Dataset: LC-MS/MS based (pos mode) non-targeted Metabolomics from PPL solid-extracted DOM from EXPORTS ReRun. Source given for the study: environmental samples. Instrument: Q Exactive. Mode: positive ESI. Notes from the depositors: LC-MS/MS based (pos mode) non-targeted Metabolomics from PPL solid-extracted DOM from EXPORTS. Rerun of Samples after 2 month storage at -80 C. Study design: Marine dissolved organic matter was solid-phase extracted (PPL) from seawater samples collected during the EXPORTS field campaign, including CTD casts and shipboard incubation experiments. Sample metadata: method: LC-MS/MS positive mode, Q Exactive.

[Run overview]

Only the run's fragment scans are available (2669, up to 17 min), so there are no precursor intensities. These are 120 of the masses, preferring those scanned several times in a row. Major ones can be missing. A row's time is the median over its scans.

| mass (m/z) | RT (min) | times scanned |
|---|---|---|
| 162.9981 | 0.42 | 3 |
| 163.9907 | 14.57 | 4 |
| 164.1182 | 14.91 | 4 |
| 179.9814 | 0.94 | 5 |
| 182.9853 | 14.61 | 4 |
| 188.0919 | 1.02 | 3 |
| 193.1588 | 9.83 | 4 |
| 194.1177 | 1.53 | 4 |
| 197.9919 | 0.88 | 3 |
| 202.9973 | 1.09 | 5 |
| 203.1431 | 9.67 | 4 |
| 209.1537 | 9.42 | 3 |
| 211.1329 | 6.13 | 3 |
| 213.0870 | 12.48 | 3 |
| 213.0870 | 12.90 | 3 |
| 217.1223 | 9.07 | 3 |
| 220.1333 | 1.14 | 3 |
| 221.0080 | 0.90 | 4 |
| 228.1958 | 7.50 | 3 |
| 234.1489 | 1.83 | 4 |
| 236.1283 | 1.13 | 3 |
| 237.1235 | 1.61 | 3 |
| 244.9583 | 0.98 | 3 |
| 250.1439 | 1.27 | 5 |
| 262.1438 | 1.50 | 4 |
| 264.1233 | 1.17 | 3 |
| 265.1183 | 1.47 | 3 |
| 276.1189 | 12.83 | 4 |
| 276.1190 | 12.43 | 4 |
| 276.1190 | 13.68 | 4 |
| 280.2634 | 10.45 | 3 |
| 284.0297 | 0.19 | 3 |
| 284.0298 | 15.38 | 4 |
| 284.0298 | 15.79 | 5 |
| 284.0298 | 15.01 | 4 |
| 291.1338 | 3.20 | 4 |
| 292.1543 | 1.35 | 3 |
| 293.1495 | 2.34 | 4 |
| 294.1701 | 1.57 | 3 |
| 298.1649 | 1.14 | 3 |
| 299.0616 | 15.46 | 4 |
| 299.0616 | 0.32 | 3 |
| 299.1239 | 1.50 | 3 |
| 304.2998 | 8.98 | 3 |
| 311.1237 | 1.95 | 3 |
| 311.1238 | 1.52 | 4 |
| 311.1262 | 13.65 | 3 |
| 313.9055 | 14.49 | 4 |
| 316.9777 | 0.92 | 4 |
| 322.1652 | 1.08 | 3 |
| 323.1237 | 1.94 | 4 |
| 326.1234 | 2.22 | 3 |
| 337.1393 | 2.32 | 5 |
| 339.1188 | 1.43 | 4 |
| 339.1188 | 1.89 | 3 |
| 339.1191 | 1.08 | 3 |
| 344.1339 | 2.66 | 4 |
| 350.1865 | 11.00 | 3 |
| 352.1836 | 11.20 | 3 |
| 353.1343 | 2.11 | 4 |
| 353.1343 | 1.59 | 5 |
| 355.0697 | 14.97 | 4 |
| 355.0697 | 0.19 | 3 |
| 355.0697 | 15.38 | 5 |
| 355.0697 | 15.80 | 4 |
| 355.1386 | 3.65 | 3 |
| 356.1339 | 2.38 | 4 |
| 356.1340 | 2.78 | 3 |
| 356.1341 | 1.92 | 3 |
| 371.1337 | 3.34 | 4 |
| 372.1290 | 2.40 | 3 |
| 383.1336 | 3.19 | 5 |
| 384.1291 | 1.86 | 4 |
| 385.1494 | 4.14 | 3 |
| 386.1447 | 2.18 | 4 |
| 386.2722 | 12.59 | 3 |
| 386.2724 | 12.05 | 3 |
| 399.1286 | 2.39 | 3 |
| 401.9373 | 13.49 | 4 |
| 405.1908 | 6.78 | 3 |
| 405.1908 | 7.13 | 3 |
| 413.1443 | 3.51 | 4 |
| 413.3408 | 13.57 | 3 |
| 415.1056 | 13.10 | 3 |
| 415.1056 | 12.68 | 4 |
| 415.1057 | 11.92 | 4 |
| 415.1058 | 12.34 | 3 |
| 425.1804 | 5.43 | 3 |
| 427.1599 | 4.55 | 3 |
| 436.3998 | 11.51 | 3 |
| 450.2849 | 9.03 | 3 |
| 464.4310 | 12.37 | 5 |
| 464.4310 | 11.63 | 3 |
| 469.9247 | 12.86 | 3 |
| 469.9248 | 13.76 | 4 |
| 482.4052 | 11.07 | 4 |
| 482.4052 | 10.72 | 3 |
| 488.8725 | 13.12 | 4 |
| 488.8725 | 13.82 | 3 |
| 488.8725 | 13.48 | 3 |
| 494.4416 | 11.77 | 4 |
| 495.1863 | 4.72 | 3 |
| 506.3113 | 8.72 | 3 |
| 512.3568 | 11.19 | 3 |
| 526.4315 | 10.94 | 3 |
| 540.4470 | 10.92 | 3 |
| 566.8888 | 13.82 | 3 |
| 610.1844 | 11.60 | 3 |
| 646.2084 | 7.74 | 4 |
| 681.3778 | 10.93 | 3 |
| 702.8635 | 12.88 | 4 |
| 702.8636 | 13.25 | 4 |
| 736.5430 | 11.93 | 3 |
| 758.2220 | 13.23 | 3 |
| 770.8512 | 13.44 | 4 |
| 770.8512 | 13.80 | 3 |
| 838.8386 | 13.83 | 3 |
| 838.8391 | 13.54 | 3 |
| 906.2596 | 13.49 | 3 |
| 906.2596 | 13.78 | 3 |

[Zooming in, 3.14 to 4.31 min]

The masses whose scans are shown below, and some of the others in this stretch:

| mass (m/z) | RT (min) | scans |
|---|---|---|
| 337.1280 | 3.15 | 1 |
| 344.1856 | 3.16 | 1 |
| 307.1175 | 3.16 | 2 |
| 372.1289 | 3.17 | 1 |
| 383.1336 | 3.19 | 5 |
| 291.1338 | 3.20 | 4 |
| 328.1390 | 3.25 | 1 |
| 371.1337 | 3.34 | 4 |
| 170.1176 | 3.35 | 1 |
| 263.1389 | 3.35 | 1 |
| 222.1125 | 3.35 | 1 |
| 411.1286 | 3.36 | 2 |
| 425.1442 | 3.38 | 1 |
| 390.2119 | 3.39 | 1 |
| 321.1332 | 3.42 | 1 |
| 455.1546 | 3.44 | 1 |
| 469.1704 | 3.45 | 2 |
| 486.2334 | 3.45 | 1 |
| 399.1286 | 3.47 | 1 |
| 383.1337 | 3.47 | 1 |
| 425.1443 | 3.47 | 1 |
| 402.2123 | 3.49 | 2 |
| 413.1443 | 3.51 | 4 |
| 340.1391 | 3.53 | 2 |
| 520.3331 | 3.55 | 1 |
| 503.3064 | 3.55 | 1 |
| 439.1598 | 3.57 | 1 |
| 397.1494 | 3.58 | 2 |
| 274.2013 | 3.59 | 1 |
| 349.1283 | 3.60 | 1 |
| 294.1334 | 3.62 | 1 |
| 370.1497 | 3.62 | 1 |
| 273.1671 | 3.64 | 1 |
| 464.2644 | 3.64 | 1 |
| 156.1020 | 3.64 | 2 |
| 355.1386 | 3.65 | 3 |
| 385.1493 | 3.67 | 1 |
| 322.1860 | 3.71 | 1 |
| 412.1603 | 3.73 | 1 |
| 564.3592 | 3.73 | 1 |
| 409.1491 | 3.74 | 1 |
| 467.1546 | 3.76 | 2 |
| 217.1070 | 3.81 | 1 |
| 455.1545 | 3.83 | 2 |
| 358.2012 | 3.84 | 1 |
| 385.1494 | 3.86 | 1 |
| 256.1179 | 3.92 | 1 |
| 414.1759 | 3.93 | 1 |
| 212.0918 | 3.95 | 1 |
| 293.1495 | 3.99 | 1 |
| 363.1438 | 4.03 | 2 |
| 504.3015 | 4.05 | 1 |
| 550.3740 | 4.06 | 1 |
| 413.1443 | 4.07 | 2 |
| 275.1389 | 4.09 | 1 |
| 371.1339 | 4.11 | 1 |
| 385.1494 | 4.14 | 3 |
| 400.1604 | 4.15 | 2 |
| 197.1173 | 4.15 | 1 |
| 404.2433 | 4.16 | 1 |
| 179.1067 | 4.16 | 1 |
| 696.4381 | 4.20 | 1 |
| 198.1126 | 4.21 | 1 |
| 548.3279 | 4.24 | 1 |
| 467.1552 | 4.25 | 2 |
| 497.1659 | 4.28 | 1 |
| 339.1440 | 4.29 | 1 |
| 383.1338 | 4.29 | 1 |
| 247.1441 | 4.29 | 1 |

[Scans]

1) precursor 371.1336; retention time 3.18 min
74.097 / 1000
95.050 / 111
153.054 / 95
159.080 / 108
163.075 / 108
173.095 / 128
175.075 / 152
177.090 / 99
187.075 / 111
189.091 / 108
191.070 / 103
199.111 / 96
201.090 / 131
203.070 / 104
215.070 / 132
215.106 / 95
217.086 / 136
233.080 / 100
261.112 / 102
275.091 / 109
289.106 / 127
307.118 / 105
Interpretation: Precursor loses CH2O2 + H2O to 307.118, C6H12O6 to 191.070. Ion formula probably C17H23O9+.

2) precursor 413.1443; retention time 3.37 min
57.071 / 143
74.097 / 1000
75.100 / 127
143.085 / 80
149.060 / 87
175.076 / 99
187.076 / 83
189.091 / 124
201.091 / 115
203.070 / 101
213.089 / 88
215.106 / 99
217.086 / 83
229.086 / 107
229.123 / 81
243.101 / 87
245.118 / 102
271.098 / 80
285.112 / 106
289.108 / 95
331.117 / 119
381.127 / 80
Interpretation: C19H25O10+; most likely C19H24O10 as [M+H]+. No structure assigned. Some main peaks are unassigned, so the spectrum may be mixed.

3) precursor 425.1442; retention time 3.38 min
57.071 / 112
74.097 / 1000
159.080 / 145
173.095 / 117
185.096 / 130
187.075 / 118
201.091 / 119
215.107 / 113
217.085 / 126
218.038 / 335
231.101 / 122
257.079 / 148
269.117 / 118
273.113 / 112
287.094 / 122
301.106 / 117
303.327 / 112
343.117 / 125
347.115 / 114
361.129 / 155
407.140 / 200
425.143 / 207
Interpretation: Precursor loses CH2O2 + H2O to 361.129. Ion formula probably C20H25O10+. This scan alone may not settle the call.

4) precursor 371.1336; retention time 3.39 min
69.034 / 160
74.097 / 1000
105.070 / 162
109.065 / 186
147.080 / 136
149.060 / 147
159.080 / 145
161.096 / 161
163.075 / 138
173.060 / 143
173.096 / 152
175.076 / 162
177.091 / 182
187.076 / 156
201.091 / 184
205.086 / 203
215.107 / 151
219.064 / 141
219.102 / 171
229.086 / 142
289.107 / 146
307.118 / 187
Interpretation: Precursor loses CH2O2 + H2O to 307.118. Peaks explained: 307.118 C16H19O6+, 205.086 C12H13O3+, 201.091 C13H13O2+, 109.065 C7H9O+. C17H23O9+; most likely C17H22O9 as [M+H]+. No structure assigned. (p = 0.93)

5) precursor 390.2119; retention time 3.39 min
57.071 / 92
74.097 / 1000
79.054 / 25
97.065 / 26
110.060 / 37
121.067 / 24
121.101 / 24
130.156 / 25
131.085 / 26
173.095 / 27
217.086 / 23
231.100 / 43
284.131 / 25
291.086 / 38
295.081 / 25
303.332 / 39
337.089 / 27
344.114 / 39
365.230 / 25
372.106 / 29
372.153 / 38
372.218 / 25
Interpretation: By mass alone: 74.097 C4H12N+. Tentative formulas, best first: C18H32NO8+ 0.22.

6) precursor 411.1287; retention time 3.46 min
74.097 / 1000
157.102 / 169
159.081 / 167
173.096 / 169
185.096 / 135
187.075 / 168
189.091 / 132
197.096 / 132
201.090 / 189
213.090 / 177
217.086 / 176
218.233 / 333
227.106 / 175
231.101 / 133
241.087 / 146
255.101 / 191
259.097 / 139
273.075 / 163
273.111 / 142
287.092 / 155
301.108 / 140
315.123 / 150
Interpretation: C19H23O10+; most likely C19H22O10 as [M+H]+. No structure assigned. (p = 0.90)

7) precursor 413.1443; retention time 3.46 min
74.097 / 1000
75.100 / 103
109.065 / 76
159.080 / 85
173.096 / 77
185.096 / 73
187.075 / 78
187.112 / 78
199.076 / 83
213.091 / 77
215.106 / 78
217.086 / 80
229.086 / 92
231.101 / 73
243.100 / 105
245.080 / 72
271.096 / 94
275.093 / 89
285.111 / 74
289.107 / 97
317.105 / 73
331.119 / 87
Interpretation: C19H25O10+; most likely C19H24O10 as [M+H]+. No structure assigned. Some main peaks are unassigned, so the spectrum may be mixed.

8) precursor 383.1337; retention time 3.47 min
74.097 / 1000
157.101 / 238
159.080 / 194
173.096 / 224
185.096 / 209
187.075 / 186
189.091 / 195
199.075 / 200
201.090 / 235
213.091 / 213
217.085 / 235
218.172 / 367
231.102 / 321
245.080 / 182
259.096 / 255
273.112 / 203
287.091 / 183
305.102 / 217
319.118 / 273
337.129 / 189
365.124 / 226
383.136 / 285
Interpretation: Precursor loses H2O to 365.124, CH2O2 to 337.129, CH2O2 + H2O to 319.118. C18H23O9+; most likely C18H22O9 as [M+H]+. No structure assigned.

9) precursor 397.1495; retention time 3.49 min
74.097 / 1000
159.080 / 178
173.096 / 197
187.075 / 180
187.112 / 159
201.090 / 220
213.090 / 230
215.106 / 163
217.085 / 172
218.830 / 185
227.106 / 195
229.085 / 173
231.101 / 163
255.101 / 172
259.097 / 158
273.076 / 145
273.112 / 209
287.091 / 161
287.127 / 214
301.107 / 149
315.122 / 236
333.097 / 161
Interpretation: Ion formula C19H25O9+; adduct and structure open. This scan alone may not settle the call.

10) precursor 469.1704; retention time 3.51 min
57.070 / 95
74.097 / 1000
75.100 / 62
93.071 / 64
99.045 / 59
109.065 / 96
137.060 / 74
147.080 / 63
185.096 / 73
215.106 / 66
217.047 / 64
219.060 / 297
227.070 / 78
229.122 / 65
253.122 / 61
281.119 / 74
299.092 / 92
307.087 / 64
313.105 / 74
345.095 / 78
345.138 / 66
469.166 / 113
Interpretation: By mass alone: 137.060 C8H9O2+, 109.065 C7H9O+, 93.071 C7H9+, 74.097 C4H12N+, 57.070 C4H9+.

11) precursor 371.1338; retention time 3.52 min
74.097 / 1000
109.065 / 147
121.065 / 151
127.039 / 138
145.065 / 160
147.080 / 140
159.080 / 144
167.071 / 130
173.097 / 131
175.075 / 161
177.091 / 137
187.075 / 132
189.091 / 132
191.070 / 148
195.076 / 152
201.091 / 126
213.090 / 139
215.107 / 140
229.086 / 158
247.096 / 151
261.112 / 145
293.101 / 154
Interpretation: Precursor loses C6H12O6 to 191.070. Fragments: 175.075 C11H11O2+, 145.065 C10H9O+. Ion formula probably C17H23O9+. (p = 0.84)

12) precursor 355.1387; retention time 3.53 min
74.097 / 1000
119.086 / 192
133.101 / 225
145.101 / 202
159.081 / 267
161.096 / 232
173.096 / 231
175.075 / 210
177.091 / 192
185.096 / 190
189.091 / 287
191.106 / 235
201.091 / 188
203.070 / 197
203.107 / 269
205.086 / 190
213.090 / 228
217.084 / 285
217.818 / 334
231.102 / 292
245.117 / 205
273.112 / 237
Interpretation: Precursor loses C6H12O6 to 175.075. C17H23O8+; most likely C17H22O8 as [M+H]+. No structure assigned. (p = 0.92)

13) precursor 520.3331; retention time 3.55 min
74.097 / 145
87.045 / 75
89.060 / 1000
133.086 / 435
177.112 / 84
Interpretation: Ion formula C22H50NO12+; adduct and structure open. (p = 0.98) Likely class: Organooxygen compounds.

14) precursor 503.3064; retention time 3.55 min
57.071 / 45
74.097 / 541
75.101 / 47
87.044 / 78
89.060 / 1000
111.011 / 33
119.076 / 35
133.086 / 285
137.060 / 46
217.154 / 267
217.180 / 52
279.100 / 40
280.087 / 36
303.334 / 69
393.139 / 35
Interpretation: [M+H]+ of C22H46O12; best candidate, uncertain: undecaethylene glycol, OCCOCCOCCOCCOCCOCCOCCOCCOCCOCCOCCO. This ion alone may not settle the call. (p = 0.57)

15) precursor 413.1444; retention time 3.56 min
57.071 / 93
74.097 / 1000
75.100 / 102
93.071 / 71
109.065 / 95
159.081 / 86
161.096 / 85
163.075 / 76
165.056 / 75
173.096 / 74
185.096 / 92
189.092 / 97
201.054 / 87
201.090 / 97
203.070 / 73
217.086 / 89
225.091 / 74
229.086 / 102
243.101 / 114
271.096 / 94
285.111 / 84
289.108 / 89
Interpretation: C19H25O10+; most likely C19H24O10 as [M+H]+. No structure assigned. Some main peaks are unassigned, so the spectrum may be mixed.

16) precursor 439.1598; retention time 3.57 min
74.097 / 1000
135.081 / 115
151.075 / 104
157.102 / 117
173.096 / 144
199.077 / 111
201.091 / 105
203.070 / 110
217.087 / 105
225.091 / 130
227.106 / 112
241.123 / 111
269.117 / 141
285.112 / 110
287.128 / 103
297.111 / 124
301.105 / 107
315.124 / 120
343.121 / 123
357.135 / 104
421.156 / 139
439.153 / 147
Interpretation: Ion formula probably C21H27O10+.

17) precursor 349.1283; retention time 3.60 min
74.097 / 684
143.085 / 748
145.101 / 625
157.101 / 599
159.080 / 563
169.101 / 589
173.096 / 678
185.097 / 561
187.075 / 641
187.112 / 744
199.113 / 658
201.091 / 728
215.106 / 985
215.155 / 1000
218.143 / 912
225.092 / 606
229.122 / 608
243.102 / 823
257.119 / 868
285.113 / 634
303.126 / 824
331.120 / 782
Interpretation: Precursor loses CH2O2 + H2O to 285.113, C6H10O5 to 187.075, C6H8O6 to 173.096. C18H21O7+; most likely C18H20O7 as [M+H]+. No structure assigned. (p = 0.91)

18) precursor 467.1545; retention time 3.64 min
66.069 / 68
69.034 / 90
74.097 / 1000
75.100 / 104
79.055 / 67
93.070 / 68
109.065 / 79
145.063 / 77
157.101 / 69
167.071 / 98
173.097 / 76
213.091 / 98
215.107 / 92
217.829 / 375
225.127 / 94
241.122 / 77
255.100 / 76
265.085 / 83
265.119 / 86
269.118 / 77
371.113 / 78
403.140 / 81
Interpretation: By mass alone: 109.065 C7H9O+, 93.070 C7H9+, 79.055 C6H7+, 74.097 C4H12N+.

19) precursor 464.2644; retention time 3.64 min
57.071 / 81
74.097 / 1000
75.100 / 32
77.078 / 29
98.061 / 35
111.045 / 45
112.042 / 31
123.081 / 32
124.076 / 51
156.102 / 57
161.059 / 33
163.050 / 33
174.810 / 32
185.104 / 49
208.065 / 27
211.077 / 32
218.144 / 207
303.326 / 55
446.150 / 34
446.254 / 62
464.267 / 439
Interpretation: By mass alone: 156.102 C8H14NO2+, 124.076 C7H10NO+, 74.097 C4H12N+.

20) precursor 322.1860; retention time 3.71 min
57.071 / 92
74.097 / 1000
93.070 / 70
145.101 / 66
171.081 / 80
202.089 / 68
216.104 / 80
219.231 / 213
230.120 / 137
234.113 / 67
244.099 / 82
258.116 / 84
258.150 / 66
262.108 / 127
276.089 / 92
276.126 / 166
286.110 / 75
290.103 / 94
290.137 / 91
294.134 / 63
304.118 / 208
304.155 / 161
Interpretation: Ion formula probably C14H28NO7+. This ion alone may not settle the call.

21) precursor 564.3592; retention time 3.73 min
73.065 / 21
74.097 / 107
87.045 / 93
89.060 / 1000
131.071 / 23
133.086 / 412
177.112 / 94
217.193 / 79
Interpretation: Ion formula C24H54NO13+; adduct and structure open. (p = 1.00) Likely class: Organooxygen compounds.

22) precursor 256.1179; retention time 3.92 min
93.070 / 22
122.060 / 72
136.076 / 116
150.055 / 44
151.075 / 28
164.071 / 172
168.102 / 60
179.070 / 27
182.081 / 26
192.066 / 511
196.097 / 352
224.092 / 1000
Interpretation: Ion formula C12H18NO5+; adduct and structure open. (p = 1.00)

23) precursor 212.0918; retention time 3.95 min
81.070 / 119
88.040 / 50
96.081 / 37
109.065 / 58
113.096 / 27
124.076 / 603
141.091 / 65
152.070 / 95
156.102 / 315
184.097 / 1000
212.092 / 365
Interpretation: Assigned ions: 184.097 C9H14NO3+, 156.102 C8H14NO2+, 124.076 C7H10NO+. Ion formula C10H14NO4+; adduct and structure open. (p = 0.99)

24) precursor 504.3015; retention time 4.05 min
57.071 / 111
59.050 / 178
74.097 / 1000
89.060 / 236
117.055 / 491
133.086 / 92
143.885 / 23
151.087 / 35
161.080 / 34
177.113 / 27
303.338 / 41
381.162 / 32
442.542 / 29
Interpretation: Assigned product ions: 117.055 C5H9O3+, 89.060 C4H9O2+, 59.050 C3H7O+. Ion formula C21H46NO12+; adduct and structure open. (p = 0.98) Likely class: Carboxylic acids and derivatives.

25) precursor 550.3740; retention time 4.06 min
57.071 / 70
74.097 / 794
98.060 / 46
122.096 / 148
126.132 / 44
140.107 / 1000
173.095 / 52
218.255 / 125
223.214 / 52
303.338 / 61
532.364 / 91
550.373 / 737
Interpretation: Assigned product ions: 532.364 C31H50NO6+, 140.107 C8H14NO+, 122.096 C8H12N+, 74.097 C4H12N+. Ion formula probably C31H52NO7+. (p = 0.71)

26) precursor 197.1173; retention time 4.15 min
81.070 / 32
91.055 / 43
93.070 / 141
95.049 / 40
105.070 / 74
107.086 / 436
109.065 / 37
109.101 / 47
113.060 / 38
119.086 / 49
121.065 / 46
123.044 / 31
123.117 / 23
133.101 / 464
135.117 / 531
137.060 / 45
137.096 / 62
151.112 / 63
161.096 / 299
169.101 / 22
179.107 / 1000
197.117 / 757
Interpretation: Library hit: Loliolide; C11H16O3; [M+H]+; CC1(C)CC(O)CC2(C)OC(=O)C=C12. Belongs to Organoheterocyclic compounds / Benzofurans.

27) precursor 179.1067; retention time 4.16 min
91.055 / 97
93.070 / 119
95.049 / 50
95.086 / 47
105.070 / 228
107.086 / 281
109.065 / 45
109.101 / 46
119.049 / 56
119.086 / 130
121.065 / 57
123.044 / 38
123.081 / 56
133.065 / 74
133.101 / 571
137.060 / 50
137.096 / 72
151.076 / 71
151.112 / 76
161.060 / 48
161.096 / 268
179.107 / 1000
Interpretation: Comes out with scan 26, and the two masses fit one molecule, C11H16O3, as [M+H]+ there and [M+H-H2O]+ here. The ion is then C11H15O2+.

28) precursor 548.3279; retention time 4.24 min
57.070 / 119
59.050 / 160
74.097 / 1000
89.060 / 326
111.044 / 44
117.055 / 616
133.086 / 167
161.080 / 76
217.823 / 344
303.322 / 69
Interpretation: Peaks explained: 133.086 C6H13O3+, 117.055 C5H9O3+, 89.060 C4H9O2+. Ion formula C23H50NO13+; adduct and structure open. (p = 0.98)

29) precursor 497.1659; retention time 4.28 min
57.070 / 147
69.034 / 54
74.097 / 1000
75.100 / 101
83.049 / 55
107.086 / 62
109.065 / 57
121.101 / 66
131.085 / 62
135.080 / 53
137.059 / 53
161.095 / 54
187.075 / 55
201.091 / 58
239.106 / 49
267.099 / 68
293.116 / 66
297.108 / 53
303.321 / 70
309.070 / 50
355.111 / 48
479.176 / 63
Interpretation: By mass alone: 131.085 C10H11+, 121.101 C9H13+, 107.086 C8H11+, 74.097 C4H12N+, 57.070 C4H9+.

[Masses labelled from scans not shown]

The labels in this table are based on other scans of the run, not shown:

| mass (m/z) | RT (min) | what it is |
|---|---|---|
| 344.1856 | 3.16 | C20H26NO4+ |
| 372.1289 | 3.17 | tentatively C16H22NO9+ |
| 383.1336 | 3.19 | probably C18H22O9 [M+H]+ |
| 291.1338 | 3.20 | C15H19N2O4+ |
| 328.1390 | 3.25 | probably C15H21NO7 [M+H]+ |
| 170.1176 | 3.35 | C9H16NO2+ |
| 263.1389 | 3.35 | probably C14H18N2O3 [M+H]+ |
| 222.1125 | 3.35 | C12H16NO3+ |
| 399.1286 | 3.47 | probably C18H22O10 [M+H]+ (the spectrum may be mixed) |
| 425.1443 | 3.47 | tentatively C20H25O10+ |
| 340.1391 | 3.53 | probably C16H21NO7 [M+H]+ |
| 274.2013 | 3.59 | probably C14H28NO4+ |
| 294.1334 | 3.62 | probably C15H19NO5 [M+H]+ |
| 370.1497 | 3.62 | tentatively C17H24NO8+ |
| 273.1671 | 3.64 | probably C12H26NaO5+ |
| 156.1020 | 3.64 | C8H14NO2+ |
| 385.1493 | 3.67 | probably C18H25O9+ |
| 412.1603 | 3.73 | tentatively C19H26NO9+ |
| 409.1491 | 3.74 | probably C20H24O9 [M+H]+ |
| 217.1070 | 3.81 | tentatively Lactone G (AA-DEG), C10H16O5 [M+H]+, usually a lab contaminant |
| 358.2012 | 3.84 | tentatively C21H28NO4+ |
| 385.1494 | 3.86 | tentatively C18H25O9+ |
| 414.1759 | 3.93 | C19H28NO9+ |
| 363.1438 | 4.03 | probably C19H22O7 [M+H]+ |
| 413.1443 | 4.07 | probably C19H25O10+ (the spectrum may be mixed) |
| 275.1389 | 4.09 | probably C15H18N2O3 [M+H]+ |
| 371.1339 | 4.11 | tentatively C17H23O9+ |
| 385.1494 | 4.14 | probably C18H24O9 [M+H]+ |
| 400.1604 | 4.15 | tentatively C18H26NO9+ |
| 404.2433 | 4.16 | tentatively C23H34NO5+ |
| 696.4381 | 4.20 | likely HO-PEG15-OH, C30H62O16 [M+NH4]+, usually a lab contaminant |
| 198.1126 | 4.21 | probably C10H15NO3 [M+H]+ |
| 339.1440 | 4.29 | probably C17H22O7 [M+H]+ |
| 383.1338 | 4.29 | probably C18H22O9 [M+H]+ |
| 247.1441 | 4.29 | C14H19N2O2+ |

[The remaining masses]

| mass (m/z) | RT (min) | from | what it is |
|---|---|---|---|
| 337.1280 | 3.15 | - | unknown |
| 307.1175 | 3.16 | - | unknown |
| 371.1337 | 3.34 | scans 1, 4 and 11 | probably C17H22O9 [M+H]+ |
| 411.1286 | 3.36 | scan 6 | probably C19H22O10 [M+H]+ |
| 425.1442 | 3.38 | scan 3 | tentatively C20H25O10+ |
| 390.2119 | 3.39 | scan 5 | unknown |
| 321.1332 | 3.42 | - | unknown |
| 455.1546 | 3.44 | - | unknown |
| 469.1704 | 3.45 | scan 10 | unknown |
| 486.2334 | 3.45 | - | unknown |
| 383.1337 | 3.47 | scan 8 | probably C18H22O9 [M+H]+ |
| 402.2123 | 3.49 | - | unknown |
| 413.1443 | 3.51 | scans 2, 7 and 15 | probably C19H24O10 [M+H]+ (the spectrum may be mixed) |
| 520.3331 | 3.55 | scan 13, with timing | probably [M+NH4]+ of the molecule that gives 503.3064 (tentatively undecaethylene glycol), usually a lab contaminant |
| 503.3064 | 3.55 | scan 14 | tentatively undecaethylene glycol, C22H46O12 [M+H]+, usually a lab contaminant |
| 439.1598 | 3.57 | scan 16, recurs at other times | tentatively C21H27O10+ (perhaps background, or a peak's tail) |
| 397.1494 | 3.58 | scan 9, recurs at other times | probably C19H25O9+ (perhaps background, or a peak's tail) |
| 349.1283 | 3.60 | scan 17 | probably C18H20O7 [M+H]+ |
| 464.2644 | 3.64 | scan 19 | unknown |
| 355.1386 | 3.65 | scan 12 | probably C17H22O8 [M+H]+ |
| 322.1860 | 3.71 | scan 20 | tentatively C14H28NO7+ |
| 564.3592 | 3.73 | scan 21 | C24H54NO13+, in a PEG-type series, so probably a contaminant |
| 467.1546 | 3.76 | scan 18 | unknown |
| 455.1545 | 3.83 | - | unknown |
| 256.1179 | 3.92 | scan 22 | C12H18NO5+ |
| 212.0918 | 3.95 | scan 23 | C10H14NO4+ |
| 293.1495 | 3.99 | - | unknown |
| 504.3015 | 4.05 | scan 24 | C21H46NO12+, in a PEG-type series, so probably a contaminant |
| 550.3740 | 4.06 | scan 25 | tentatively C31H52NO7+ |
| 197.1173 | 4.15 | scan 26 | putatively Loliolide, C11H16O3 [M+H]+ |
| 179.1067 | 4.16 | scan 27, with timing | probably [M+H-H2O]+ of the molecule that gives 197.1173 (putatively Loliolide) |
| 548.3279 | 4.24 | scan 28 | C23H50NO13+, in a PEG-type series, so probably a contaminant |
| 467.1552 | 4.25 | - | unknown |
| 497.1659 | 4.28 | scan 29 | unknown |

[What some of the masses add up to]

- At 3.55 min, 2 masses probably come from one molecule, tentatively undecaethylene glycol (C22H46O12), usually a lab contaminant: 503.3064 [M+H]+ and 520.3331 [M+NH4]+.
- At 4.15 min, 2 masses probably come from one molecule, putatively Loliolide (C11H16O3): 197.1173 [M+H]+ and 179.1067 [M+H-H2O]+.